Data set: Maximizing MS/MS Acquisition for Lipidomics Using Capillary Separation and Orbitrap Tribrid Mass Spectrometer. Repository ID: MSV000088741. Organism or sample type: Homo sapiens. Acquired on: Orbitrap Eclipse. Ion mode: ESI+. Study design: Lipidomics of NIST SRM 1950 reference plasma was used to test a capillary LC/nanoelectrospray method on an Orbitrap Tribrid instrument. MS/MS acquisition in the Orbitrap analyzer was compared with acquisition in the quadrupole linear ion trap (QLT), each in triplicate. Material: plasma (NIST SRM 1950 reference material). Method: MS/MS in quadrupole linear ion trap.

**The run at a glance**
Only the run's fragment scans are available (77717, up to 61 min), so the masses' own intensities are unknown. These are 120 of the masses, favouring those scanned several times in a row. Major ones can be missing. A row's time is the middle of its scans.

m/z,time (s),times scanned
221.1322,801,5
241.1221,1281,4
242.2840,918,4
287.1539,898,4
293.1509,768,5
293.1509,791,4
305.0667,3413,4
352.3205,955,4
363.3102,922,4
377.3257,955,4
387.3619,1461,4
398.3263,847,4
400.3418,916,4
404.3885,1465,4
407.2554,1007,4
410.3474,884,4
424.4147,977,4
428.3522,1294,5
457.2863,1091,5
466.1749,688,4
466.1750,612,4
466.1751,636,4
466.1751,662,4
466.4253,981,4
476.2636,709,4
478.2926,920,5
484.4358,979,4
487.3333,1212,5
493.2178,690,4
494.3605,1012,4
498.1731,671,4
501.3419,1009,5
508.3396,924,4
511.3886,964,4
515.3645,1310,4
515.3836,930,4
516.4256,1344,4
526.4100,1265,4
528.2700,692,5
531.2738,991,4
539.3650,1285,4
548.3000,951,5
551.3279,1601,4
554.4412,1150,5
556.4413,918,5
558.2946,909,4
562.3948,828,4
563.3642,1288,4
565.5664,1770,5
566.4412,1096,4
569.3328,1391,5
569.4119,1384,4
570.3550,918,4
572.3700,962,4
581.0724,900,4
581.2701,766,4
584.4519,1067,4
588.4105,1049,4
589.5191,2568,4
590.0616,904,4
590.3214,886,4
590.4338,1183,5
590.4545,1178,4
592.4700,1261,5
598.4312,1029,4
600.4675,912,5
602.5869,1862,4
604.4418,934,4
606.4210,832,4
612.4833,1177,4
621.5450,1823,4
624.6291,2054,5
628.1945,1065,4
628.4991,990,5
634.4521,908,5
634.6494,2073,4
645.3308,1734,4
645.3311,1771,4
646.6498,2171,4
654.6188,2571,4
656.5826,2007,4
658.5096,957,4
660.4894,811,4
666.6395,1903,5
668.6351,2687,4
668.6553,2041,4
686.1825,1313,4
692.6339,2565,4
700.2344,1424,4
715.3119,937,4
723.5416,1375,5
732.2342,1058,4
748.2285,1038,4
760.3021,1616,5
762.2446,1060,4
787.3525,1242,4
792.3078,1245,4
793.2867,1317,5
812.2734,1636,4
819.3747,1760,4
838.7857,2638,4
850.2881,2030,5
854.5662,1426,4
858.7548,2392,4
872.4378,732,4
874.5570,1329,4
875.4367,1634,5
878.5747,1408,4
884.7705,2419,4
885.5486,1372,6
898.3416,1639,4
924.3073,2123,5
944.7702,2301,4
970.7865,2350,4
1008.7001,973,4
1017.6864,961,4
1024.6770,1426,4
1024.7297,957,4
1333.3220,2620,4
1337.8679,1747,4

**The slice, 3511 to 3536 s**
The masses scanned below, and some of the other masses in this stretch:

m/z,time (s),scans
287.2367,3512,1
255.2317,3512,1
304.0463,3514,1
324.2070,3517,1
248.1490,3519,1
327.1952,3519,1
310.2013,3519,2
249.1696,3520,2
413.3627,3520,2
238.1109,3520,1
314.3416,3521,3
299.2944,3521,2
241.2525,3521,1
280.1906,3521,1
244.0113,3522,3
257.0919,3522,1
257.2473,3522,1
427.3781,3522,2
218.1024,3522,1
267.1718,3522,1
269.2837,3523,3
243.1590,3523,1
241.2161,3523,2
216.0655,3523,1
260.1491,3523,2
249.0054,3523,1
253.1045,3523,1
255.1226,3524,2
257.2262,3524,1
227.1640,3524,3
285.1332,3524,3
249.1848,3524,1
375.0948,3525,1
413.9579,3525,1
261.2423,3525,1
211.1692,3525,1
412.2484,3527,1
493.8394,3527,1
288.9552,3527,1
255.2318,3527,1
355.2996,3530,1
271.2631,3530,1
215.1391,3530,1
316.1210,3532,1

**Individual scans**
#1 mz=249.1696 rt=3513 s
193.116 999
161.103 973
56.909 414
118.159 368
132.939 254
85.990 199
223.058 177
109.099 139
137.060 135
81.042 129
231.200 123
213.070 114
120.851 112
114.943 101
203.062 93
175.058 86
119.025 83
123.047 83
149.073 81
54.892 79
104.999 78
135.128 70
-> Not annotated.

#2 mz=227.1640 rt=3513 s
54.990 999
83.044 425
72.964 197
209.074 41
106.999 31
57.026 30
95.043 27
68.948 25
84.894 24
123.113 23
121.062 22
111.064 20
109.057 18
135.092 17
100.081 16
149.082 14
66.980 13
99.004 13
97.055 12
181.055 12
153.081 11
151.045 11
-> Ion formula C13H23O3+; adduct and structure open. A better scan would help confirm this. Much of the strong signal is not assigned to this ion.

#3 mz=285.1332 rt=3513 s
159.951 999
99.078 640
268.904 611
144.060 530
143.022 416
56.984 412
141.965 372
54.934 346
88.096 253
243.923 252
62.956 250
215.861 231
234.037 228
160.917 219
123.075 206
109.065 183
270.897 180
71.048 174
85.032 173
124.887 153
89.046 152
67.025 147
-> Ion formula probably C14H21O6+. The call may need more than this one scan. Much of the strong signal is not assigned to this ion.

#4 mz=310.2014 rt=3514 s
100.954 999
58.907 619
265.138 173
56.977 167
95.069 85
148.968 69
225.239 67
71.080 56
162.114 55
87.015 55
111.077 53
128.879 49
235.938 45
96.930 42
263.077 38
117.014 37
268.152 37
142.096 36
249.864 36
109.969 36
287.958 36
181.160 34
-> Ion formula probably C17H28NO4+. Much of the strong signal is not assigned to this ion.

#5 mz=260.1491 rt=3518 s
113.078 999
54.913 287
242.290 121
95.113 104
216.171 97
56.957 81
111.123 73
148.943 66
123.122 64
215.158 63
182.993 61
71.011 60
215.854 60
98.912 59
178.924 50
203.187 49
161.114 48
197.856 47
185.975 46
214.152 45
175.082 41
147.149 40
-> Ion formula probably C12H22NO5+. Much of the strong signal is not assigned to this ion.

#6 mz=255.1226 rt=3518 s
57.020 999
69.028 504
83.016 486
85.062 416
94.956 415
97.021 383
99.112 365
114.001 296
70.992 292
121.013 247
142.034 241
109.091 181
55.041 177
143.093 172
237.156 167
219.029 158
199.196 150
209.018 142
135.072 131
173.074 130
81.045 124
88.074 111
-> Unassigned.

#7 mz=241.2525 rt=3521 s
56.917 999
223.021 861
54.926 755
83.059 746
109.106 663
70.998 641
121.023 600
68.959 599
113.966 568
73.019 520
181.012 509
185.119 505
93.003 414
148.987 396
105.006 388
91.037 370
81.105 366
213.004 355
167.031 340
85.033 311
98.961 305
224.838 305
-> Ion formula probably C16H33O+. Much of the strong signal is not assigned to this ion.

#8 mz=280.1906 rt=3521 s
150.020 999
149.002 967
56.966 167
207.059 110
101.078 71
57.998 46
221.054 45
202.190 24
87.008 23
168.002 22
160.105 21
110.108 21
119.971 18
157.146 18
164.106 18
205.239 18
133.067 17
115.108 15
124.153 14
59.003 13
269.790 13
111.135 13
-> Ion formula probably C16H26NO3+. Much of the strong signal is not assigned to this ion.

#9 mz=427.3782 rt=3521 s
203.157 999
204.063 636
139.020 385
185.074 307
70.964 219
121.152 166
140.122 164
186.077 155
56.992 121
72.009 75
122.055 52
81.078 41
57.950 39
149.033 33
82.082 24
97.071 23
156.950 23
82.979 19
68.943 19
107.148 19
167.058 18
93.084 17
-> Ion formula C26H51O4+; adduct and structure open. A better scan would help confirm this. Much of the strong signal is not assigned to this ion.

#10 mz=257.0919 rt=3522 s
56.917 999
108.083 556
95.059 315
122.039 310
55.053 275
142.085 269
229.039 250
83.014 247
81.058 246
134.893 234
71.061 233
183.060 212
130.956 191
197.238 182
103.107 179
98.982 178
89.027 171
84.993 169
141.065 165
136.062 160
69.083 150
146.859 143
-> No confident match or formula.

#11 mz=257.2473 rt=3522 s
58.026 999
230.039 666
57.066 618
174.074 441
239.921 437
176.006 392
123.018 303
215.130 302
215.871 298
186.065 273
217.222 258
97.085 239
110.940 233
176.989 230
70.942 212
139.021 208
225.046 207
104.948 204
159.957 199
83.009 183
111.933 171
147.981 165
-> Ion formula probably C16H33O2+. Much of the strong signal is not assigned to this ion.

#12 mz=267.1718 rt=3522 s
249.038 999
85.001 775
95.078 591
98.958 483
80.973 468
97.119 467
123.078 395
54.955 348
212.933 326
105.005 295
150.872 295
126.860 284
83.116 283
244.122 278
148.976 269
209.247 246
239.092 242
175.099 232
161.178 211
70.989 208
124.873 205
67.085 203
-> Not annotated.

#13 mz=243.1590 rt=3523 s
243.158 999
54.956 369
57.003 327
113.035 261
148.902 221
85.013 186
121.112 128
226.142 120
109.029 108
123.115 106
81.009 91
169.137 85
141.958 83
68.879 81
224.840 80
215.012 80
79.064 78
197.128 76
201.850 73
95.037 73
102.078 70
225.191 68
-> Ion formula probably C13H23O4+. The call may need more than this one scan. Much of the strong signal is not assigned to this ion.

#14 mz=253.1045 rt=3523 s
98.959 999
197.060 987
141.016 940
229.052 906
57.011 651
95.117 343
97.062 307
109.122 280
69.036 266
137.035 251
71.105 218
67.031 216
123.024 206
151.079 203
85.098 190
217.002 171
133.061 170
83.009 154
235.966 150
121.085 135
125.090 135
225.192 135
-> No confident match or formula.

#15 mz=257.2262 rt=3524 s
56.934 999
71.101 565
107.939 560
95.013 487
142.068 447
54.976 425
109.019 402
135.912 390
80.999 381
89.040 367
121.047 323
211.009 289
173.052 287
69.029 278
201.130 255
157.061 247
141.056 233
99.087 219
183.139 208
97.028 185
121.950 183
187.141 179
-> Not annotated.

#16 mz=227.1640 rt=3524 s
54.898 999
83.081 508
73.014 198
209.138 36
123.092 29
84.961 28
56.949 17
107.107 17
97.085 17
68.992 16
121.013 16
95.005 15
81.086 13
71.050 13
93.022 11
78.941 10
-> Ion formula C13H23O3+; adduct and structure open. A better scan would help confirm this. Much of the strong signal is not assigned to this ion.

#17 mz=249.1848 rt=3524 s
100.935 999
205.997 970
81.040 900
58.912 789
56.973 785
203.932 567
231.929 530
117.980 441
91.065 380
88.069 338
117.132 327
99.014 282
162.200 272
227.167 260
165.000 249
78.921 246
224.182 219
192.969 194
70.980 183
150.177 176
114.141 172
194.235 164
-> Ion formula probably C16H25O2+. A better scan would help confirm this. Much of the strong signal is not assigned to this ion.

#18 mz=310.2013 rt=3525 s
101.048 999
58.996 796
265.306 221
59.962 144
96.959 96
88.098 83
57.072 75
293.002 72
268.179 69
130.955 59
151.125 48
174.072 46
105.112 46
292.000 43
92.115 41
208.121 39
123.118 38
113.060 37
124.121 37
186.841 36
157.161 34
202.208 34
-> Ion formula probably C17H28NO4+.

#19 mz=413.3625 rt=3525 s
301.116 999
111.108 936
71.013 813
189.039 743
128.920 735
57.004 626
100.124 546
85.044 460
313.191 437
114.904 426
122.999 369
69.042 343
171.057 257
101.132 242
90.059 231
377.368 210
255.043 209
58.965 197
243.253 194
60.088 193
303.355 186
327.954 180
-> No annotation.

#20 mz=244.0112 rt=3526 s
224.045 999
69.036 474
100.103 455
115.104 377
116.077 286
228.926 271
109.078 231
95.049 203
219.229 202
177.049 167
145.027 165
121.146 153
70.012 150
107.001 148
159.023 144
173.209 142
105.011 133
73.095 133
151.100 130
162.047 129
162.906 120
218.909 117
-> Unknown.

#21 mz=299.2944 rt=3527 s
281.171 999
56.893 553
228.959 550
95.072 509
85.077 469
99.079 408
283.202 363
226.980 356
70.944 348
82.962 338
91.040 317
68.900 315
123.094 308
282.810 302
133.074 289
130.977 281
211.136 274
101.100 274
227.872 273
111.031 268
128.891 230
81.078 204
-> Ion formula probably C19H39O2+.

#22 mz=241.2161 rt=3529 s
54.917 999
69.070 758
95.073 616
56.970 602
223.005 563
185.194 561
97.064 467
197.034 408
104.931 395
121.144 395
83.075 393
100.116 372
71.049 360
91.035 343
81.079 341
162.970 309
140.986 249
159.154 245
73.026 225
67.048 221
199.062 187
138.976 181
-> Ion formula probably C15H29O2+. Much of the strong signal is not assigned to this ion.

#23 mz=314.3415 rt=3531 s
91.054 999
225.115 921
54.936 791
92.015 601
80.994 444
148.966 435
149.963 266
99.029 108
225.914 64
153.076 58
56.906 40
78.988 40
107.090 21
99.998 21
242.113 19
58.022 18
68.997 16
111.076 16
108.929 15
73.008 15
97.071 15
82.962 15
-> Ion formula probably C20H44NO+. Much of the strong signal is not assigned to this ion.

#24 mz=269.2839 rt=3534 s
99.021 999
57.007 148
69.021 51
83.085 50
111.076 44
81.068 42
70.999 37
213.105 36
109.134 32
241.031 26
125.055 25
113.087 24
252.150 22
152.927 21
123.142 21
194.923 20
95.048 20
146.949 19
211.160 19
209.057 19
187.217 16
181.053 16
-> Ion formula probably C18H37O+. Much of the strong signal is not assigned to this ion.

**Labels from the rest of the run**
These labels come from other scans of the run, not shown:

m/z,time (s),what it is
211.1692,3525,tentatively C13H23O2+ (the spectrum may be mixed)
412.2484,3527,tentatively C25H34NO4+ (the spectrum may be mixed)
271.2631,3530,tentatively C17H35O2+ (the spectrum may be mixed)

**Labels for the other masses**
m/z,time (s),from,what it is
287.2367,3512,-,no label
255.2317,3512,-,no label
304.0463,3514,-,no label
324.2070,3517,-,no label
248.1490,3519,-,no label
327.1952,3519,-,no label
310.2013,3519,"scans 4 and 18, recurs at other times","tentatively C17H28NO4+ (the spectrum may be mixed) (perhaps background, or a peak's tail)"
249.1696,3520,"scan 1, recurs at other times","no label (perhaps background, or a peak's tail)"
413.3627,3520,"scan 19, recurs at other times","no label (perhaps background, or a peak's tail)"
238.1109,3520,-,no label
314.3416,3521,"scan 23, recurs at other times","tentatively C20H44NO+ (the spectrum may be mixed) (perhaps background, or a peak's tail)"
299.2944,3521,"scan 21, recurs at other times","tentatively C19H39O2+ (perhaps background, or a peak's tail)"
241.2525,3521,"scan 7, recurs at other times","tentatively C16H33O+ (the spectrum may be mixed) (perhaps background, or a peak's tail)"
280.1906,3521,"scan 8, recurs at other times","tentatively C16H26NO3+ (the spectrum may be mixed) (perhaps background, or a peak's tail)"
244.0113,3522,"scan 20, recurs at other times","no label (perhaps background, or a peak's tail)"
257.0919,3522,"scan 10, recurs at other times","no label (perhaps background, or a peak's tail)"
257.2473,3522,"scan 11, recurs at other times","tentatively C16H33O2+ (the spectrum may be mixed) (perhaps background, or a peak's tail)"
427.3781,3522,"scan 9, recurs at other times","probably C26H51O4+ (the spectrum may be mixed) (perhaps background, or a peak's tail)"
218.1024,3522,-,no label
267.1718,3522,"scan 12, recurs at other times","no label (perhaps background, or a peak's tail)"
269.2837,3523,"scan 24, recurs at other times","tentatively C18H37O+ (the spectrum may be mixed) (perhaps background, or a peak's tail)"
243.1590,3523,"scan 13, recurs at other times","tentatively C13H23O4+ (the spectrum may be mixed) (perhaps background, or a peak's tail)"
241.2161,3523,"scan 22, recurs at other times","tentatively C15H29O2+ (the spectrum may be mixed) (perhaps background, or a peak's tail)"
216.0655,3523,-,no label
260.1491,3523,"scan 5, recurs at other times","tentatively C12H22NO5+ (the spectrum may be mixed) (perhaps background, or a peak's tail)"
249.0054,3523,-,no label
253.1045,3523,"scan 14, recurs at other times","no label (perhaps background, or a peak's tail)"
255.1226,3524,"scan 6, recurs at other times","no label (perhaps background, or a peak's tail)"
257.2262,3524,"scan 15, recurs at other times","no label (perhaps background, or a peak's tail)"
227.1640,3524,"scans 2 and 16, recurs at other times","probably C13H23O3+ (the spectrum may be mixed) (perhaps background, or a peak's tail)"
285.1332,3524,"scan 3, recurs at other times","tentatively C14H21O6+ (the spectrum may be mixed) (perhaps background, or a peak's tail)"
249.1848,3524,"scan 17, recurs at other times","tentatively C16H25O2+ (the spectrum may be mixed) (perhaps background, or a peak's tail)"
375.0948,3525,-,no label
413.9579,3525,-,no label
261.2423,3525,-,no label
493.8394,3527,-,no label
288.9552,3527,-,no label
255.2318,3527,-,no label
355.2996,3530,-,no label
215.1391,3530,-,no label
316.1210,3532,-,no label